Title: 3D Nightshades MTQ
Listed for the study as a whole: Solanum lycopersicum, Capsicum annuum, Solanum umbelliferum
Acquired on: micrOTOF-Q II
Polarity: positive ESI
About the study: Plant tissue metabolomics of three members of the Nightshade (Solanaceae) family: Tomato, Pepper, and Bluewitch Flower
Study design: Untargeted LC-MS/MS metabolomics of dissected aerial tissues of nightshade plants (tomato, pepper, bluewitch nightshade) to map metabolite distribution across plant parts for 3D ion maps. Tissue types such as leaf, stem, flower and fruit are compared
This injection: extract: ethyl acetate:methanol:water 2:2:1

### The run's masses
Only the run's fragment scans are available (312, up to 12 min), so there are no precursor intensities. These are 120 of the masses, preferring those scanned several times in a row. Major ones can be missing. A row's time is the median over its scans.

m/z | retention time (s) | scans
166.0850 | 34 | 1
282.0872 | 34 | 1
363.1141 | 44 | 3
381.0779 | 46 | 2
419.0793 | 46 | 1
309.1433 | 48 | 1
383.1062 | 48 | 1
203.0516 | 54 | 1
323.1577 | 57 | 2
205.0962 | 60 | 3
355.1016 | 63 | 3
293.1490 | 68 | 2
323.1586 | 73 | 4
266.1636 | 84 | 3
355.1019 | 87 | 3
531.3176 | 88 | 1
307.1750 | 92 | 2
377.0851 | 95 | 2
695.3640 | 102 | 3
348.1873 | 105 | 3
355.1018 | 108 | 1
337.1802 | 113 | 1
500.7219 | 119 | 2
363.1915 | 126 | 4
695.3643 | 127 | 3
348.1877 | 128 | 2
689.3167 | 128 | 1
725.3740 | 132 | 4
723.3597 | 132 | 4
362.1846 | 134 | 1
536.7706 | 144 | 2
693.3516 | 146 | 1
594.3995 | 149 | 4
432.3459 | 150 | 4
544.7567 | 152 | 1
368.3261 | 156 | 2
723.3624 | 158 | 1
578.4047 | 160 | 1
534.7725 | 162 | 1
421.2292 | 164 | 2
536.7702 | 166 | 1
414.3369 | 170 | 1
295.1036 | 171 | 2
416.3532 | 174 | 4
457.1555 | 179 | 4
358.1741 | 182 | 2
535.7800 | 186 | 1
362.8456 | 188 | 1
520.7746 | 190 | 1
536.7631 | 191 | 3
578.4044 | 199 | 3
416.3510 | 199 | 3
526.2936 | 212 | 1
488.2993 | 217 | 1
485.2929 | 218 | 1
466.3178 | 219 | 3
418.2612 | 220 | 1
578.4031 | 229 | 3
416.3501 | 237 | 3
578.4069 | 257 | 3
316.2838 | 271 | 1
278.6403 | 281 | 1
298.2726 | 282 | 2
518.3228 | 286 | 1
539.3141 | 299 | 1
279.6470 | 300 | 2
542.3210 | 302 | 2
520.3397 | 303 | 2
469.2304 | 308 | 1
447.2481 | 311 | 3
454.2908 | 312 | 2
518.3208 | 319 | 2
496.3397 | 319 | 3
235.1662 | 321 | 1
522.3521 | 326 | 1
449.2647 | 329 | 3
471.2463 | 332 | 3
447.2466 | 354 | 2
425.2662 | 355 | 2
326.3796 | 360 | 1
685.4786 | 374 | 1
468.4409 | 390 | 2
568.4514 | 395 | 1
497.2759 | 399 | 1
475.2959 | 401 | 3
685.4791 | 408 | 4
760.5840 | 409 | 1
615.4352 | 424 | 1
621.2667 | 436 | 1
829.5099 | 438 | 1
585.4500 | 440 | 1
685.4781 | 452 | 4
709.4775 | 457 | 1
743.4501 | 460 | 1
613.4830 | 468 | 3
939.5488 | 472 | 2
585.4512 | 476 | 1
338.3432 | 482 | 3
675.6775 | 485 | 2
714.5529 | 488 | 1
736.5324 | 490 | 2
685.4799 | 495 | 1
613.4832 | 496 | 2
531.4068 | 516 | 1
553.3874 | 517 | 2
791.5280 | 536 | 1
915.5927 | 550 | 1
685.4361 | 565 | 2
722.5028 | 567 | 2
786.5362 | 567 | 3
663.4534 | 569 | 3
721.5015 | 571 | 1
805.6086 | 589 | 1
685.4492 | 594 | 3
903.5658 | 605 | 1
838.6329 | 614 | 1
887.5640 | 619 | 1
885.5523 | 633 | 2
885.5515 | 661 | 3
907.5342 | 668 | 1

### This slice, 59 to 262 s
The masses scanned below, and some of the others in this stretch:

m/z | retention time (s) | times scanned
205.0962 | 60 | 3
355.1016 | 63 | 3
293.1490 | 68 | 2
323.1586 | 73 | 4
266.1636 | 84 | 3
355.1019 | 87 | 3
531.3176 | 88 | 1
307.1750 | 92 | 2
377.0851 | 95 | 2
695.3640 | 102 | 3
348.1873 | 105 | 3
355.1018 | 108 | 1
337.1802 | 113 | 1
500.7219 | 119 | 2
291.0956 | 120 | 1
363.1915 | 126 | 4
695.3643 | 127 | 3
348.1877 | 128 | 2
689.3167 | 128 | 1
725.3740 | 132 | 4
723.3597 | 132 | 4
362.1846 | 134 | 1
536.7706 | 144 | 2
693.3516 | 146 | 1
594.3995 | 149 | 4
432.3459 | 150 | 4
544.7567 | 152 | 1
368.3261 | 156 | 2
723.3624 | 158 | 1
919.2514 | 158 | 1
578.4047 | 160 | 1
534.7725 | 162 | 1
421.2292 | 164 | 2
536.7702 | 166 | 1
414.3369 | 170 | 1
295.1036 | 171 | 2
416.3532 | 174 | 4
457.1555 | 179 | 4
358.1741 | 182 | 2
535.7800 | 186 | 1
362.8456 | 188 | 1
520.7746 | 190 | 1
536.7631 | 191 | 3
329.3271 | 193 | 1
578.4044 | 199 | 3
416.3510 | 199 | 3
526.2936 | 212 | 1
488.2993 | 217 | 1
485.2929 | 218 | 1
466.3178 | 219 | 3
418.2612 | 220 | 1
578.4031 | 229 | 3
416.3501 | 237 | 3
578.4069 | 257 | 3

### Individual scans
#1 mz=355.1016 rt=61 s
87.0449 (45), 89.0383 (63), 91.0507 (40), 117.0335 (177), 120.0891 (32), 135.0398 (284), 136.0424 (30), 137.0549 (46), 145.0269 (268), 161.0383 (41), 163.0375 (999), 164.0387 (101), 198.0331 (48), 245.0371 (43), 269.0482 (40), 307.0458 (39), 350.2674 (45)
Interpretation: [M+H]+ of C16H18O9, probably Chlorogenic Acid, O=C(C=Cc1ccc(O)c(O)c1)OC1CC(O)(C(=O)O)CC(O)C1O. Estimated probability 0.84. Likely class: Cinnamic acids and derivatives.
Peak assignments:
  163.0375 = C9H7O3+ caffeoyl acylium
  145.0269 = C9H5O2+
  117.0335 = C8H5O+
  89.0383 = C7H5+
  87.0449 = C4H7O2+
Ranked candidates for C16H18O9 [M+H]+:
  Chlorogenic Acid, O=C(C=Cc1ccc(O)c(O)c1)OC1CC(O)(C(=O)O)CC(O)C1O: 0.84
  Cryptochlorogenic acid, O=C(C=Cc1ccc(O)c(O)c1)OC1C(O)CC(O)(C(=O)O)CC1O: 0.04
  not listed: 0.12

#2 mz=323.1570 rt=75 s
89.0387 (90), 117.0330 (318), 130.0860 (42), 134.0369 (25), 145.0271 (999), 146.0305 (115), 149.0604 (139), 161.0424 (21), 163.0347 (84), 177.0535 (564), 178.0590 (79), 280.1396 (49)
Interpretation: C16H23N2O5+; most likely C16H22N2O5 as [M+H]+. No structure assigned. Estimated probability 0.89.
Peak assignments:
  177.0535 = C10H9O3+
  163.0347 = C4H7N2O5+
  149.0604 = C9H9O2+
  145.0271 = C9H5O2+
  130.0860 = C6H12NO2+
  117.0330 = C8H5O+
  89.0387 = C7H5+

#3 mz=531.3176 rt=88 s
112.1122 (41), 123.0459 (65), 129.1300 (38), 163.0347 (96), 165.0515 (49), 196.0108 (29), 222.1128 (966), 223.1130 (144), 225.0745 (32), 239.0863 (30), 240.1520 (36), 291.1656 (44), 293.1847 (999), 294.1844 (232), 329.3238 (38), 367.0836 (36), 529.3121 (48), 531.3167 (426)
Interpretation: [M+H]+ of C28H42N4O6, probably Kukoamine A, O=C(CCc1ccc(O)c(O)c1)NCCCNCCCCNCCCNC(=O)CCc1ccc(O)c(O)c1. Estimated probability 0.80. Likely class: Phenols.
Peak assignments:
  294.1844 = C20H24NO+
  293.1847 = C16H25N2O3+ from *CCCCNCCCNC(=O)CCc1ccc(O)c(O)c1
  223.1130 = C16H15O+
  222.1128 = C12H16NO3+ from *CCCNC(=O)CCc1ccc(O)c(O)c1
  163.0347 = C4H7N2O5+
  112.1122 = C7H14N+
Ranked candidates for C28H42N4O6 [M+H]+:
  Kukoamine A, O=C(CCc1ccc(O)c(O)c1)NCCCNCCCCNCCCNC(=O)CCc1ccc(O)c(O)c1: 0.80
  Kukoamine B, NCCCN(CCCCNCCCNC(=O)CCc1ccc(O)c(O)c1)C(=O)CCc1ccc(O)c(O)c1: 0.14
  not listed: 0.06

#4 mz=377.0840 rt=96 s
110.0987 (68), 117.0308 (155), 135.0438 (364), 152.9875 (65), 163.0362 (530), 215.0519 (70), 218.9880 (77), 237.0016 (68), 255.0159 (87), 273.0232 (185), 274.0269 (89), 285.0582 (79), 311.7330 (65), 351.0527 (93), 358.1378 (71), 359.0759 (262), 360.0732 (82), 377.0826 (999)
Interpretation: Best ion formula, uncertain: C16H18NaO9+. This scan alone may not settle the call. Estimated probability 0.80.
Peak assignments:
  377.0826 = C16H18NaO9+ precursor
  359.0759 = C16H16NaO8+
  135.0438 = C8H7O2+
  117.0308 = C6H6NaO+
Ranked candidates for C16H18O9 [M+Na]+:
  Chlorogenic Acid, O=C(C=Cc1ccc(O)c(O)c1)OC1CC(O)(C(=O)O)CC(O)C1O: 0.08
  O=COC1(O)CC(O)C(OC(=O)C=Cc2ccc(O)c(O)c2)C(O)C1: 0.04
  1-Caffeoylquinic acid, O=C(C=Cc1ccc(O)c(O)c1)OC1(C(=O)O)CC(O)C(O)C(O)C1: 0.03
  O=C(C=Cc1ccc(O)c(O)c1)OC1CC(O)CC(O)(C(=O)O)C1O: 0.03
  not listed: 0.82

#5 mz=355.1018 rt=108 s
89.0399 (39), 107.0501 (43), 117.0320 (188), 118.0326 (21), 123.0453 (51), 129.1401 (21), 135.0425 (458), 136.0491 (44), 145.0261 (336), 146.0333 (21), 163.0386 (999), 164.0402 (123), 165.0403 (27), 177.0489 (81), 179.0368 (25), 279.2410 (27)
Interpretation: [M+H]+ of C16H18O9, probably Chlorogenic Acid, O=C(C=Cc1ccc(O)c(O)c1)OC1CC(O)(C(=O)O)CC(O)C1O. Estimated probability 0.84. Likely class: Cinnamic acids and derivatives.
Peak assignments:
  163.0386 = C9H7O3+ caffeoyl acylium
  145.0261 = C9H5O2+
  135.0425 = C8H7O2+ from *C=Cc1ccc(O)c(O)c1
  123.0453 = C7H7O2+
  117.0320 = C8H5O+
  107.0501 = C7H7O+
Ranked candidates for C16H18O9 [M+H]+:
  Chlorogenic Acid, O=C(C=Cc1ccc(O)c(O)c1)OC1CC(O)(C(=O)O)CC(O)C1O: 0.84
  Cryptochlorogenic acid, O=C(C=Cc1ccc(O)c(O)c1)OC1C(O)CC(O)(C(=O)O)CC1O: 0.04
  not listed: 0.12

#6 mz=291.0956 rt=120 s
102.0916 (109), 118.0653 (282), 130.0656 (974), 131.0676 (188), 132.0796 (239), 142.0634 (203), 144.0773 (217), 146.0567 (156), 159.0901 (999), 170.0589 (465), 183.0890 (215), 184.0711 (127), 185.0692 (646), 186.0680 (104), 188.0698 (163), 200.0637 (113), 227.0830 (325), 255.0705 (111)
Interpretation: Tentatively Malonyltryptophan, O=C(O)CC(=O)NC(Cc1c[nH]c2ccccc12)C(=O)O (C14H14N2O5, [M+H]+). Estimated probability 0.64. Likely class: Carboxylic acids and derivatives.
Peak assignments:
  188.0698 = C11H10NO2+
  185.0692 = C11H9N2O+
  183.0890 = C12H11N2+
  170.0589 = C11H8NO+
  159.0901 = C10H11N2+
  142.0634 = C10H8N+
  132.0796 = C9H10N+
  130.0656 = C9H8N+
  118.0653 = C8H8N+
Ranked candidates for C14H14N2O5 [M+H]+:
  Malonyltryptophan, O=C(O)CC(=O)NC(Cc1c[nH]c2ccccc12)C(=O)O: 0.64
  not listed: 0.36

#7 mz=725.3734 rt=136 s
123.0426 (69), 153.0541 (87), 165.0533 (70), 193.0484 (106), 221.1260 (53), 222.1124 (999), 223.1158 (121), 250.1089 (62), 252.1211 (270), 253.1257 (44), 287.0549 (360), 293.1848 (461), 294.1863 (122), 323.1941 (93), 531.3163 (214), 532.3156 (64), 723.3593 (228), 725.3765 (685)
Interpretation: Best ion formula, uncertain: C38H53N4O10+. Estimated probability 0.55.
Peak assignments:
  725.3765 = C38H53N4O10+ precursor
  293.1848 = C16H25N2O3+
  252.1211 = C13H18NO4+
  222.1124 = C12H16NO3+
  221.1260 = C12H17N2O2+
  165.0533 = C9H9O3+
  153.0541 = C8H9O3+
  123.0426 = C7H7O2+

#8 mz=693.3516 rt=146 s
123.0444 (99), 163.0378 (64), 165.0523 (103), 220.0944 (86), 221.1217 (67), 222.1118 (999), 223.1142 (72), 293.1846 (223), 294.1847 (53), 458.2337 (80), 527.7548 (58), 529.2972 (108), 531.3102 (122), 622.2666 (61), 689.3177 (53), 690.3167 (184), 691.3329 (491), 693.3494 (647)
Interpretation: [M+H]+ of C37H48N4O9, probably O=C(C=Cc1ccc(O)c(O)c1)NCCCN(CCCCNCCCNC(=O)CCc1ccc(O)c(O)c1)C(=O)CCc1ccc(O)c(O)c1. Estimated probability 0.70. Likely class: Phenols.
Peak assignments:
  693.3494 = C37H49N4O9+ precursor
  622.2666 = C33H40N3O9+
  294.1847 = C20H24NO+
  293.1846 = C16H25N2O3+ from *CCCCNCCCNC(=O)CCc1ccc(O)c(O)c1
  222.1118 = C12H16NO3+
  221.1217 = C7H17N4O4+
  220.0944 = C12H14NO3+
  163.0378 = C9H7O3+ caffeoyl acylium
  123.0444 = C7H7O2+ from *Cc1ccc(O)c(O)c1
Ranked candidates for C37H48N4O9 [M+H]+:
  O=C(C=Cc1ccc(O)c(O)c1)NCCCN(CCCCNCCCNC(=O)CCc1ccc(O)c(O)c1)C(=O)CCc1ccc(O)c(O)c1: 0.70
  not listed: 0.30

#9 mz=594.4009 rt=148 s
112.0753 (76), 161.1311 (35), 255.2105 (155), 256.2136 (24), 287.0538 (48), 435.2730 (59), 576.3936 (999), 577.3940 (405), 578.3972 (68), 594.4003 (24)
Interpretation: C33H56NO8+; most likely C33H55NO8 as [M+H]+. No structure assigned.

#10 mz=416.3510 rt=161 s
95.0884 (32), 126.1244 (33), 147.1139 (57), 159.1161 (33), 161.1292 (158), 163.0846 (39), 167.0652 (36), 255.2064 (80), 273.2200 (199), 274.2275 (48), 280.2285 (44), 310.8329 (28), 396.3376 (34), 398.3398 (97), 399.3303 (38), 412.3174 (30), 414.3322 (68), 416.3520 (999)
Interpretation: Tentatively Tomatidine, CC1CCC2(NC1)OC1CC3C4CCC5CC(O)CCC5(C)C4CCC3(C)C1C2C (C27H45NO2, [M+H]+).

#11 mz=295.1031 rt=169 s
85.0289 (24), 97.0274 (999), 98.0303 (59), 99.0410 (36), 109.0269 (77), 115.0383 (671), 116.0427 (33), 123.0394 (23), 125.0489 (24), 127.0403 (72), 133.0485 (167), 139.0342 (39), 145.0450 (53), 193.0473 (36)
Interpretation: The ion is C11H19O9+. This scan alone may not settle the call. Estimated probability 0.98.
Peak assignments:
  133.0485 = C5H9O4+
  115.0383 = C5H7O3+
  109.0269 = C6H5O2+
  97.0274 = C5H5O2+
Ranked candidates for C11H20O10 [M+H-H2O]+:
  Vicianose, OC1COC(OCC2OC(O)C(O)C(O)C2O)C(O)C1O: 0.13
  O=CC(O)C(O)C(O)COC1OC(CO)C(O)C(O)C1O: 0.03
  not listed: 0.84

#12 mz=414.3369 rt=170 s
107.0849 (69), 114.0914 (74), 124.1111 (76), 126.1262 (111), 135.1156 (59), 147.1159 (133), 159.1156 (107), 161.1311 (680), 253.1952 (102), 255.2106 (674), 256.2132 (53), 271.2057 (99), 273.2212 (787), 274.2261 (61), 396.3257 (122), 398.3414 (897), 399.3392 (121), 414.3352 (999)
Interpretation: The ion is C27H44NO2+. Estimated probability 1.00. Likely class: Steroids and steroid derivatives.
Peak assignments:
  414.3352 = C27H44NO2+ precursor
  396.3257 = C27H42NO+
  273.2212 = C19H29O+
  271.2057 = C19H27O+
  255.2106 = C19H27+
  253.1952 = C19H25+
  161.1311 = C12H17+
  159.1156 = C12H15+
  147.1159 = C11H15+
  135.1156 = C10H15+
  126.1262 = C8H16N+
  124.1111 = C8H14N+
  114.0914 = C6H12NO+
  107.0849 = C8H11+

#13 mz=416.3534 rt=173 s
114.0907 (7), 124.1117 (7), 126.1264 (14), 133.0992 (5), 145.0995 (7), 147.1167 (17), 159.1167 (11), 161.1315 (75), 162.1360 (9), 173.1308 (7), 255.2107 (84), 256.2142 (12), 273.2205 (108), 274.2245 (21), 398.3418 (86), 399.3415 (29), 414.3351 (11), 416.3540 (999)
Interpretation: [M+H]+ of C27H45NO2, probably Tomatidine, CC1CCC2(NC1)OC1CC3C4CCC5CC(O)CCC5(C)C4CCC3(C)C1C2C. Estimated probability 0.75. Likely class: Steroids and steroid derivatives.
Peak assignments:
  416.3540 = C27H46NO2+ precursor
  398.3418 = C27H44NO+
  273.2205 = C19H29O+
  255.2107 = C19H27+
  173.1308 = C13H17+
  161.1315 = C12H17+
  159.1167 = C12H15+
  147.1167 = C11H15+
  145.0995 = C11H13+
  133.0992 = C10H13+
  126.1264 = C8H16N+
  124.1117 = C8H14N+
  114.0907 = C6H12NO+
Ranked candidates for C27H45NO2 [M+H]+:
  Tomatidine, CC1CCC2(NC1)OC1CC3C4CCC5CC(O)CCC5(C)C4CCC3(C)C1C2C: 0.75
  not listed: 0.25

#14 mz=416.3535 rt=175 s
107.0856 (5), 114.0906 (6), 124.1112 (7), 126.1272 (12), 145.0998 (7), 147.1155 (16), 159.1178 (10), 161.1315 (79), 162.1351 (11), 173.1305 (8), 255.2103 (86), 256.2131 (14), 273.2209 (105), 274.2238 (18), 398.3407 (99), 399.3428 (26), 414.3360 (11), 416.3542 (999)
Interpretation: [M+H]+ of C27H45NO2, probably Tomatidine, CC1CCC2(NC1)OC1CC3C4CCC5CC(O)CCC5(C)C4CCC3(C)C1C2C. Estimated probability 0.75. Likely class: Steroids and steroid derivatives.
Peak assignments:
  416.3542 = C27H46NO2+ precursor
  398.3407 = C27H44NO+
  273.2209 = C19H29O+
  255.2103 = C19H27+
  173.1305 = C13H17+
  161.1315 = C12H17+
  159.1178 = C12H15+
  147.1155 = C11H15+
  145.0998 = C11H13+
  126.1272 = C8H16N+
  124.1112 = C8H14N+
  114.0906 = C6H12NO+
  107.0856 = C8H11+
Ranked candidates for C27H45NO2 [M+H]+:
  Tomatidine, CC1CCC2(NC1)OC1CC3C4CCC5CC(O)CCC5(C)C4CCC3(C)C1C2C: 0.75
  not listed: 0.25

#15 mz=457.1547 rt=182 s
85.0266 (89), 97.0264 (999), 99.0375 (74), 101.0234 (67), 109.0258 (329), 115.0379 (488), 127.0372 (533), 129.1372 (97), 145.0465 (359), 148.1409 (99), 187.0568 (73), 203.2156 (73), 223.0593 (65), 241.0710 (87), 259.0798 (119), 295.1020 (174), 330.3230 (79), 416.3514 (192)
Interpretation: The ion is C17H29O14+. This scan alone may not settle the call. Estimated probability 0.91.
Peak assignments:
  295.1020 = C11H19O9+
  259.0798 = C11H15O7+
  241.0710 = C11H13O6+
  223.0593 = C11H11O5+
  187.0568 = C8H11O5+
  127.0372 = C6H7O3+
  115.0379 = C5H7O3+
  101.0234 = C4H5O3+
  97.0264 = C5H5O2+
  85.0266 = C4H5O2+

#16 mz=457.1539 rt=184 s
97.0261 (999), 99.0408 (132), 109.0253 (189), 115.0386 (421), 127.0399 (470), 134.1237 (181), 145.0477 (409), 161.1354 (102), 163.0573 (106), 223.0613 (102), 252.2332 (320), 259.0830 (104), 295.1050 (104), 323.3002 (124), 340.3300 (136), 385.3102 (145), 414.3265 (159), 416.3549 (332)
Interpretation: Best ion formula, uncertain: C17H29O14+. Estimated probability 0.54.
Peak assignments:
  223.0613 = C11H11O5+
  163.0573 = C6H11O5+
  145.0477 = C6H9O4+
  127.0399 = C6H7O3+
  115.0386 = C5H7O3+
  97.0261 = C5H5O2+

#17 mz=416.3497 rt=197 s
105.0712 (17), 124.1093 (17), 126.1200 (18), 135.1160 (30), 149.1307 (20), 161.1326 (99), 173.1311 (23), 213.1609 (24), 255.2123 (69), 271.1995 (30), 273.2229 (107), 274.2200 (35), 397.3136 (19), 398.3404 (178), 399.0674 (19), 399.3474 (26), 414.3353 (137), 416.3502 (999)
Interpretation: Tentatively Tomatidine, CC1CCC2(NC1)OC1CC3C4CCC5CC(O)CCC5(C)C4CCC3(C)C1C2C (C27H45NO2, [M+H]+). Estimated probability 0.69. Likely class: Steroids and steroid derivatives.
Peak assignments:
  416.3502 = C27H46NO2+ precursor
  398.3404 = C27H44NO+
  273.2229 = C19H29O+
  255.2123 = C19H27+
  213.1609 = C16H21+
  173.1311 = C13H17+
  161.1326 = C12H17+
  149.1307 = C11H17+
  135.1160 = C10H15+
  105.0712 = C8H9+
Ranked candidates for C27H45NO2 [M+H]+:
  Tomatidine, CC1CCC2(NC1)OC1CC3C4CCC5CC(O)CCC5(C)C4CCC3(C)C1C2C: 0.69
  not listed: 0.31

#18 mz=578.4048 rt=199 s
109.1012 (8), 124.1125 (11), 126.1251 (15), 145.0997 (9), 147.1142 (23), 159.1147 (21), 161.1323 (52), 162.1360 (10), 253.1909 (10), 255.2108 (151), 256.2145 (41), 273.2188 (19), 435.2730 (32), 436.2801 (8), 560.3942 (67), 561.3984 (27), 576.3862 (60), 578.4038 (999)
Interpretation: Tentatively CC1CCC2(NC1)OC1CC3C4CCC5CC(OC6OC(CO)C(O)C(O)C6O)CCC5(C)C4CCC3(C)C1C2C or a related isomer (C33H55NO7, [M+H]+). Estimated probability 0.70. Likely class: Steroids and steroid derivatives.
Peak assignments:
  578.4038 = C33H56NO7+ precursor
  560.3942 = C33H54NO6+
  435.2730 = C25H39O6+
  273.2188 = C19H29O+
  255.2108 = C19H27+
  253.1909 = C19H25+
  161.1323 = C12H17+
  159.1147 = C12H15+
  147.1142 = C11H15+
  145.0997 = C11H13+
  124.1125 = C8H14N+
  109.1012 = C8H13+

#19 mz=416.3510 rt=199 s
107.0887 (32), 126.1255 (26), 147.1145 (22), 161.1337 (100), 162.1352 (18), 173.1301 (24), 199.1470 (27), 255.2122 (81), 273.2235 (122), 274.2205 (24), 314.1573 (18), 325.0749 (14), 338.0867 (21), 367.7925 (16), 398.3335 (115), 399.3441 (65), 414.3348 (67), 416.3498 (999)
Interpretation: The ion is C27H46NO2+. This scan alone may not settle the call.

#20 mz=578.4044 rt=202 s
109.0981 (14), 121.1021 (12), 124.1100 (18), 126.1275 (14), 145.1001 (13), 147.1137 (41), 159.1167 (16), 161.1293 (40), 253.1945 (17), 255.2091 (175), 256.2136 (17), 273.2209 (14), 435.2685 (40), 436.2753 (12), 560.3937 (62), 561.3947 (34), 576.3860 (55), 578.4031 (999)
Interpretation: Tentatively CC1CCC2(NC1)OC1CC3C4CCC5CC(OC6OC(CO)C(O)C(O)C6O)CCC5(C)C4CCC3(C)C1C2C or a related isomer (C33H55NO7, [M+H]+). Estimated probability 0.58. Likely class: Steroids and steroid derivatives.
Peak assignments:
  578.4031 = C33H56NO7+ precursor
  560.3937 = C33H54NO6+
  435.2685 = C25H39O6+
  273.2209 = C19H29O+
  255.2091 = C19H27+
  253.1945 = C19H25+
  159.1167 = C12H15+
  145.1001 = C11H13+
  126.1275 = C8H16N+
  124.1100 = C8H14N+
  121.1021 = C9H13+

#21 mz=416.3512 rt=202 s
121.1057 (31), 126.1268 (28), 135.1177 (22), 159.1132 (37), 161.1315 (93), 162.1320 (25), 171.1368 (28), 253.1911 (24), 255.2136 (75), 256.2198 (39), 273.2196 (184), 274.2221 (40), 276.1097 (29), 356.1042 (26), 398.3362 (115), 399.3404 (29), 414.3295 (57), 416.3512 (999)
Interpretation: [M+H]+ of C27H45NO2, probably Tomatidine, CC1CCC2(NC1)OC1CC3C4CCC5CC(O)CCC5(C)C4CCC3(C)C1C2C. Estimated probability 0.72. Likely class: Steroids and steroid derivatives.
Peak assignments:
  416.3512 = C27H46NO2+ precursor
  398.3362 = C27H44NO+
  273.2196 = C19H29O+
  171.1368 = C10H19O2+
  161.1315 = C12H17+
  135.1177 = C10H15+
  126.1268 = C8H16N+
Ranked candidates for C27H45NO2 [M+H]+:
  Tomatidine, CC1CCC2(NC1)OC1CC3C4CCC5CC(O)CCC5(C)C4CCC3(C)C1C2C: 0.72
  not listed: 0.28

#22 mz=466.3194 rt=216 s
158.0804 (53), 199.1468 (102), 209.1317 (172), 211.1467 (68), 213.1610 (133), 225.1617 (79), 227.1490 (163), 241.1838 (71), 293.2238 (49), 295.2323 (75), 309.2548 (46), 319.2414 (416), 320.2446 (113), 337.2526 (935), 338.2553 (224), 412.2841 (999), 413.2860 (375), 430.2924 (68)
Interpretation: Tentatively glycocholic acid, CC(CCC(=O)NCC(=O)O)C1CCC2C3C(O)CC4CC(O)CCC4(C)C3CC(O)C12C (C26H43NO6, [M+H]+). Estimated probability 0.57. Likely class: Steroids and steroid derivatives.
Peak assignments:
  430.2924 = C26H40NO4+
  412.2841 = C26H38NO3+
  319.2414 = C24H31+
  309.2548 = C23H33+
  225.1617 = C17H21+
  213.1610 = C16H21+
  211.1467 = C16H19+
  209.1317 = C16H17+
  199.1468 = C15H19+
  158.0804 = C7H12NO3+
Ranked candidates for C26H43NO6 [M+H]+:
  glycocholic acid, CC(CCC(=O)NCC(=O)O)C1CCC2C3C(O)CC4CC(O)CCC4(C)C3CC(O)C12C: 0.57
  CC(CCC(=O)NCC(=O)O)C1CCC2C3(O)CCC4CC(O)CCC4(C)C3CC(O)C12C: 0.06
  not listed: 0.37

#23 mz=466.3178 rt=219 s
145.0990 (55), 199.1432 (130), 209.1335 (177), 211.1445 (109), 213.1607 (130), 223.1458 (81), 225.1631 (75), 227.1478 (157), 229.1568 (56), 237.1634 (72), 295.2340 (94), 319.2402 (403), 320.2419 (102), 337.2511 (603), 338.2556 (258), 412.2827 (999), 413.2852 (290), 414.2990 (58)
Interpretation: Tentatively glycocholic acid, CC(CCC(=O)NCC(=O)O)C1CCC2C3C(O)CC4CC(O)CCC4(C)C3CC(O)C12C (C26H43NO6, [M+H]+). Estimated probability 0.56. Likely class: Steroids and steroid derivatives.
Peak assignments:
  412.2827 = C26H38NO3+
  337.2511 = C24H33O+
  319.2402 = C24H31+
  237.1634 = C18H21+
  229.1568 = C16H21O+
  225.1631 = C17H21+
  223.1458 = C17H19+
  213.1607 = C16H21+
  211.1445 = C16H19+
  209.1335 = C16H17+
  145.0990 = C11H13+
Ranked candidates for C26H43NO6 [M+H]+:
  glycocholic acid, CC(CCC(=O)NCC(=O)O)C1CCC2C3C(O)CC4CC(O)CCC4(C)C3CC(O)C12C: 0.56
  CC(CCC(=O)NCC(=O)O)C1CCC2C3(O)CCC4CC(O)CCC4(C)C3CC(O)C12C: 0.06
  not listed: 0.38

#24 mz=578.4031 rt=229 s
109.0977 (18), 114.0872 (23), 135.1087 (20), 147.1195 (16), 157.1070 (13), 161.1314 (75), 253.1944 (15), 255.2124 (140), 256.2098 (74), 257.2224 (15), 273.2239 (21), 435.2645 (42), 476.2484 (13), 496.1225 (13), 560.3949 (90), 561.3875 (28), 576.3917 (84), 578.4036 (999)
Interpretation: The ion is C33H56NO7+.

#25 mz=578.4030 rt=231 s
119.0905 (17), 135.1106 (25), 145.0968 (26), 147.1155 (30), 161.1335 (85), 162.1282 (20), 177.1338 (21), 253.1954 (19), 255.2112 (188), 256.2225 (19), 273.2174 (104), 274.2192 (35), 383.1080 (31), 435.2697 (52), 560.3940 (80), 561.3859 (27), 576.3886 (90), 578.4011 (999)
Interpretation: C33H56NO7+; most likely C33H55NO7 as [M+H]+. No structure assigned. Estimated probability 0.78.
Peak assignments:
  578.4011 = C33H56NO7+ precursor
  560.3940 = C33H54NO6+
  435.2697 = C25H39O6+
  273.2174 = C19H29O+
  255.2112 = C19H27+
  253.1954 = C19H25+
  162.1282 = C11H16N+
  147.1155 = C11H15+
Ranked candidates for C33H55NO7 [M+H]+:
  CC1CCC2(NC1)OC1CC3C4CCC5CC(OC6OC(CO)C(O)C(O)C6O)CCC5(C)C4CCC3(C)C1C2C: 0.47
  not listed: 0.53

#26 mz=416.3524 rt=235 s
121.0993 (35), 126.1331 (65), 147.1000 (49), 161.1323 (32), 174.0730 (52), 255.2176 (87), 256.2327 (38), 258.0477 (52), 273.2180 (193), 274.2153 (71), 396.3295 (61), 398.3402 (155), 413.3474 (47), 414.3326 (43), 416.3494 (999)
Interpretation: Tentatively Tomatidine, CC1CCC2(NC1)OC1CC3C4CCC5CC(O)CCC5(C)C4CCC3(C)C1C2C or a related isomer (C27H45NO2, [M+H]+). Estimated probability 0.58. Likely class: Steroids and steroid derivatives.
Peak assignments:
  416.3494 = C27H46NO2+ precursor
  398.3402 = C27H44NO+
  274.2153 = C18H28NO+
  273.2180 = C19H29O+
  161.1323 = C12H17+
  121.0993 = C9H13+
Ranked candidates for C27H45NO2 [M+H]+:
  Tomatidine, CC1CCC2(NC1)OC1CC3C4CCC5CC(O)CCC5(C)C4CCC3(C)C1C2C: 0.34
  Teinemine, CC1CCC(C(C)C2C(O)CC3C4CC=C5CC(O)CCC5(C)C4CCC32C)NC1: 0.04
  C=C(CN)CCC1OC2CC3C4CCC5CC(O)CCC5(C)C4CCC3(C)C2C1C: 0.03
  not listed: 0.59

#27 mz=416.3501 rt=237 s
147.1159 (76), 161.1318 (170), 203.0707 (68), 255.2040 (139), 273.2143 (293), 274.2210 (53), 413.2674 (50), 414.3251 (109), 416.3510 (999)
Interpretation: The ion is C27H46NO2+.

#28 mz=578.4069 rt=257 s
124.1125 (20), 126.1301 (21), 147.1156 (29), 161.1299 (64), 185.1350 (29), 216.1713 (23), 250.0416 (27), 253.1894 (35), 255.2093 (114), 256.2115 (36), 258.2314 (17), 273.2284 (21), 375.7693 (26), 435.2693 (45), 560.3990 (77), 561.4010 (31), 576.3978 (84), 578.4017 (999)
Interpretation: Tentatively CC1CCC2(NC1)OC1CC3C4CCC5CC(OC6OC(CO)C(O)C(O)C6O)CCC5(C)C4CCC3(C)C1C2C or a related isomer (C33H55NO7, [M+H]+). Estimated probability 0.64. Likely class: Steroids and steroid derivatives.
Peak assignments:
  435.2693 = C25H39O6+
  255.2093 = C19H27+
  161.1299 = C12H17+
  147.1156 = C11H15+
  124.1125 = C8H14N+

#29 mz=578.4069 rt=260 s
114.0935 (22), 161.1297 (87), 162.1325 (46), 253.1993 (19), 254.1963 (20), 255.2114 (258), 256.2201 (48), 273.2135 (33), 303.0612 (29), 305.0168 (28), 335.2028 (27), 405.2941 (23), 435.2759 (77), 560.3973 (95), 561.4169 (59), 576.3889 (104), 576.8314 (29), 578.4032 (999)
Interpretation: Tentatively CC1CCC2(NC1)OC1CC3C4CCC5CC(OC6OC(CO)C(O)C(O)C6O)CCC5(C)C4CCC3(C)C1C2C or a related isomer (C33H55NO7, [M+H]+). Estimated probability 0.56. Likely class: Steroids and steroid derivatives.
Peak assignments:
  578.4032 = C33H56NO7+ precursor
  560.3973 = C33H54NO6+
  435.2759 = C25H39O6+
  405.2941 = C25H41O4+
  335.2028 = C16H31O7+
  255.2114 = C19H27+
  161.1297 = C12H17+

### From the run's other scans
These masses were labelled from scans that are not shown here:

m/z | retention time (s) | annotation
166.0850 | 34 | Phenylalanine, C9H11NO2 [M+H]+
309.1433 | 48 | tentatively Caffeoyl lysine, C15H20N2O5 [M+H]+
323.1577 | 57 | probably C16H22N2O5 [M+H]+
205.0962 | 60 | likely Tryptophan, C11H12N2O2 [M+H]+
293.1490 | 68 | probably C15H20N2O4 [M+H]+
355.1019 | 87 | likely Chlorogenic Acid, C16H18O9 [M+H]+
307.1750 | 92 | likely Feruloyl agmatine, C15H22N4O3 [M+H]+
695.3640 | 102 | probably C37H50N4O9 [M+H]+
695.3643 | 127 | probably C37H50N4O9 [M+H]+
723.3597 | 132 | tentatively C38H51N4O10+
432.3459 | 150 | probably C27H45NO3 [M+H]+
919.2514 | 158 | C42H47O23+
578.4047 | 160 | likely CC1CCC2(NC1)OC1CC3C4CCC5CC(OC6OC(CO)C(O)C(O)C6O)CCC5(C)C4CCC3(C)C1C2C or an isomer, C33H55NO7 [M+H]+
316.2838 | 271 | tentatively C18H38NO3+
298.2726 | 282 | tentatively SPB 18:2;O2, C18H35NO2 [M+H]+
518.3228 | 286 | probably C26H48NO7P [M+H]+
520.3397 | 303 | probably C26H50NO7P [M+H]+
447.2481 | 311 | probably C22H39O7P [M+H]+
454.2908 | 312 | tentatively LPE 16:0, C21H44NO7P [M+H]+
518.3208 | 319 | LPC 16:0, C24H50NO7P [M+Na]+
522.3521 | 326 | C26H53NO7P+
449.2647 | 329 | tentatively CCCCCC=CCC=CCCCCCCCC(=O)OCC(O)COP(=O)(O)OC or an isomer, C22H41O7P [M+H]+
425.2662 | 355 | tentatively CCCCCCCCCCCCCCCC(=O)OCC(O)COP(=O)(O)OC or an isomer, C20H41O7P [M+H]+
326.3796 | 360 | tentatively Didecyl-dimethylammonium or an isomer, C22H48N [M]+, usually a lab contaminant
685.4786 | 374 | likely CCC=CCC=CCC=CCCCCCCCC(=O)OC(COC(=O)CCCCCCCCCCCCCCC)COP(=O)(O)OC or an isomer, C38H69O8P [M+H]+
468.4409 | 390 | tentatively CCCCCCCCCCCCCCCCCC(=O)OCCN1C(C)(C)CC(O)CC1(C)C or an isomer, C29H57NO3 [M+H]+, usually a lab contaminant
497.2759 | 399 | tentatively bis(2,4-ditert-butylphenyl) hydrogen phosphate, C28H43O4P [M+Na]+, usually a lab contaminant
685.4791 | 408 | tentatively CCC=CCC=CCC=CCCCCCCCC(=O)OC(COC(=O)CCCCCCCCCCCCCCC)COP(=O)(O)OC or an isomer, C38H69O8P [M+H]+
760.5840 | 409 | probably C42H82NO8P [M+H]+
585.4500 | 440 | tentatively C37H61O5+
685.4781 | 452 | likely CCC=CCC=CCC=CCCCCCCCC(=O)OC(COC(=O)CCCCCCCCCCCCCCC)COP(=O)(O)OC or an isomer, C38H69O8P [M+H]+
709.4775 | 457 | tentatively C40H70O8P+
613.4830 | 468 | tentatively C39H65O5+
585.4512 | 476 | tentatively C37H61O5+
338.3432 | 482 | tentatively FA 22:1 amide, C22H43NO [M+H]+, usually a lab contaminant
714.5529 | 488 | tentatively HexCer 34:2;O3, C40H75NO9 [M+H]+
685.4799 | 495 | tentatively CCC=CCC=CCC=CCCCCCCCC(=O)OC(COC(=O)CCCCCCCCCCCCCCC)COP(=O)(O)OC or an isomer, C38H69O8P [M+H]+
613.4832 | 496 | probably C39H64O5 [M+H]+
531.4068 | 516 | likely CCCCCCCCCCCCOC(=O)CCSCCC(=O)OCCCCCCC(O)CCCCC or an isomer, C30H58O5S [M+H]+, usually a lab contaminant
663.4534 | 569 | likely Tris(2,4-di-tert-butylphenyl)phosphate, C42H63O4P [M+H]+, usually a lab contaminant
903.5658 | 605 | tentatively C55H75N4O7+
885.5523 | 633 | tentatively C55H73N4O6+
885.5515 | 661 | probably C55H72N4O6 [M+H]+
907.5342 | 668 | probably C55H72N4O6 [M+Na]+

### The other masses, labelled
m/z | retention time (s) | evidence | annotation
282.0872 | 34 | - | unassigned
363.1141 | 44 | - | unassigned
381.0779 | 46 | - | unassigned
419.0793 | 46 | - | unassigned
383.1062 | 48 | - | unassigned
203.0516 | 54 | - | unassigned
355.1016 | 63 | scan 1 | likely Chlorogenic Acid, C16H18O9 [M+H]+
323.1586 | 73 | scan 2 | probably C16H22N2O5 [M+H]+
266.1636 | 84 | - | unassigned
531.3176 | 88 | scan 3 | likely Kukoamine A, C28H42N4O6 [M+H]+
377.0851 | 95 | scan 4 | tentatively C16H18NaO9+
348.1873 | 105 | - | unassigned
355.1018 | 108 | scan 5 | likely Chlorogenic Acid, C16H18O9 [M+H]+
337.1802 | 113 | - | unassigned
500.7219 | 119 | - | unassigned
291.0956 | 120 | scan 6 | tentatively Malonyltryptophan, C14H14N2O5 [M+H]+
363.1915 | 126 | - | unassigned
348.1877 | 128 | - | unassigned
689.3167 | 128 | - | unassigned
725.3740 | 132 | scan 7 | tentatively C38H53N4O10+
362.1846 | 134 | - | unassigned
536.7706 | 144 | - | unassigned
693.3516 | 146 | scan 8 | likely O=C(C=Cc1ccc(O)c(O)c1)NCCCN(CCCCNCCCNC(=O)CCc1ccc(O)c(O)c1)C(=O)CCc1ccc(O)c(O)c1, C37H48N4O9 [M+H]+
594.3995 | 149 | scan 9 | probably C33H55NO8 [M+H]+
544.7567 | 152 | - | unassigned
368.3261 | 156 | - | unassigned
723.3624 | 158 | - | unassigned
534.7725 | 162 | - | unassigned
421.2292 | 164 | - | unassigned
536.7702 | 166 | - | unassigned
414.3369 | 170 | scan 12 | C27H44NO2+
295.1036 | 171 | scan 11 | probably C11H19O9+
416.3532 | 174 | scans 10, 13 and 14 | likely Tomatidine, C27H45NO2 [M+H]+
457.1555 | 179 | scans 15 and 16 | probably C17H29O14+
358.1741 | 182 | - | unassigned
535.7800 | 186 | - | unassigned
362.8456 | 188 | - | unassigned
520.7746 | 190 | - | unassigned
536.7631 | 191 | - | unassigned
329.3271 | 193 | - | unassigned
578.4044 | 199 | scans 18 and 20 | tentatively CC1CCC2(NC1)OC1CC3C4CCC5CC(OC6OC(CO)C(O)C(O)C6O)CCC5(C)C4CCC3(C)C1C2C or an isomer, C33H55NO7 [M+H]+
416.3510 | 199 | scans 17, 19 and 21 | likely Tomatidine, C27H45NO2 [M+H]+
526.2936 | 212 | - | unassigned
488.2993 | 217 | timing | probably [M+Na]+ of the molecule that gives 466.3178 (tentatively glycocholic acid)
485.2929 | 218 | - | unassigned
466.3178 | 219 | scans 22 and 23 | tentatively glycocholic acid, C26H43NO6 [M+H]+
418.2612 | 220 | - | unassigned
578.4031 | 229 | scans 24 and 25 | probably C33H55NO7 [M+H]+
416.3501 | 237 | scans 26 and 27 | tentatively Tomatidine or an isomer, C27H45NO2 [M+H]+
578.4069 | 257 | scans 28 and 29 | tentatively CC1CCC2(NC1)OC1CC3C4CCC5CC(OC6OC(CO)C(O)C(O)C6O)CCC5(C)C4CCC3(C)C1C2C or an isomer, C33H55NO7 [M+H]+
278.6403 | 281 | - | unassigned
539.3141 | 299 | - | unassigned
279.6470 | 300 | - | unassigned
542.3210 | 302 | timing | probably [M+Na]+ of the molecule that gives 520.3397 (C26H50NO7P)
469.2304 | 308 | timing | probably [M+Na]+ of the molecule that gives 447.2481 (C22H39O7P)
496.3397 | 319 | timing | probably [M+H]+ of the molecule that gives 518.3208 (LPC 16:0)
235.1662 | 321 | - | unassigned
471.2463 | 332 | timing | probably [M+Na]+ of the molecule that gives 449.2647 (tentatively CCCCCC=CCC=CCCCCCCCC(=O)OCC(O)COP(=O)(O)OC or an isomer)
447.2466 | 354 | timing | probably [M+Na]+ of the molecule that gives 425.2662 (tentatively CCCCCCCCCCCCCCCC(=O)OCC(O)COP(=O)(O)OC or an isomer)
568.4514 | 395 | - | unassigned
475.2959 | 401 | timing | probably [M+H]+ of the molecule that gives 497.2759 (C28H43O4P), usually a lab contaminant
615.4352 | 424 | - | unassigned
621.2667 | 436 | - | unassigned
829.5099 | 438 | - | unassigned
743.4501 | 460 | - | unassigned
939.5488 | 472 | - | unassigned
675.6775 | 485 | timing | probably [2M+H]+ of the molecule that gives 338.3432 (tentatively FA 22:1 amide), usually a lab contaminant
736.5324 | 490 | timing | probably [M+Na]+ of the molecule that gives 714.5529 (tentatively HexCer 34:2;O3)
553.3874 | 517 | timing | probably [M+Na]+ of the molecule that gives 531.4068 (likely CCCCCCCCCCCCOC(=O)CCSCCC(=O)OCCCCCCC(O)CCCCC or an isomer), usually a lab contaminant
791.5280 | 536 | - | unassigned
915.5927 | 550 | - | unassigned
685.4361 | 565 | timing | probably [M+Na]+ of the molecule that gives 663.4534 (likely Tris(2,4-di-tert-butylphenyl)phosphate), usually a lab contaminant
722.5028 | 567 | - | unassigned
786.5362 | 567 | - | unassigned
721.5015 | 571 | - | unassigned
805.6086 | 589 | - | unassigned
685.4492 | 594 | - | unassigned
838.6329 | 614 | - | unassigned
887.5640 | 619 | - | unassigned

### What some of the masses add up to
- At 219 s, 2 masses probably come from one molecule, tentatively glycocholic acid (C26H43NO6): 466.3178 [M+H]+ and 488.2993 [M+Na]+.
- At 303 s, 2 masses probably come from one molecule, C26H50NO7P: 520.3397 [M+H]+ and 542.3210 [M+Na]+.
- At 311 s, 2 masses probably come from one molecule, C22H39O7P: 447.2481 [M+H]+ and 469.2304 [M+Na]+.
- At 319 s, 2 masses probably come from one molecule, LPC 16:0 (C24H50NO7P): 518.3208 [M+Na]+ and 496.3397 [M+H]+.
- At 329 s, 2 masses probably come from one molecule, tentatively CCCCCC=CCC=CCCCCCCCC(=O)OCC(O)COP(=O)(O)OC or an isomer (C22H41O7P): 449.2647 [M+H]+ and 471.2463 [M+Na]+.
- At 355 s, 2 masses probably come from one molecule, tentatively CCCCCCCCCCCCCCCC(=O)OCC(O)COP(=O)(O)OC or an isomer (C20H41O7P): 425.2662 [M+H]+ and 447.2466 [M+Na]+.
- At 399 s, 2 masses probably come from one molecule, tentatively bis(2,4-ditert-butylphenyl) hydrogen phosphate (C28H43O4P), usually a lab contaminant: 497.2759 [M+Na]+ and 475.2959 [M+H]+.
- At 482 s, 2 masses probably come from one molecule, tentatively FA 22:1 amide (C22H43NO), usually a lab contaminant: 338.3432 [M+H]+ and 675.6775 [2M+H]+.
- At 488 s, 2 masses probably come from one molecule, tentatively HexCer 34:2;O3 (C40H75NO9): 714.5529 [M+H]+ and 736.5324 [M+Na]+.
- At 516 s, 2 masses probably come from one molecule, likely CCCCCCCCCCCCOC(=O)CCSCCC(=O)OCCCCCCC(O)CCCCC or an isomer (C30H58O5S), usually a lab contaminant: 531.4068 [M+H]+ and 553.3874 [M+Na]+.
- At 569 s, 2 masses probably come from one molecule, likely Tris(2,4-di-tert-butylphenyl)phosphate (C42H63O4P), usually a lab contaminant: 663.4534 [M+H]+ and 685.4361 [M+Na]+.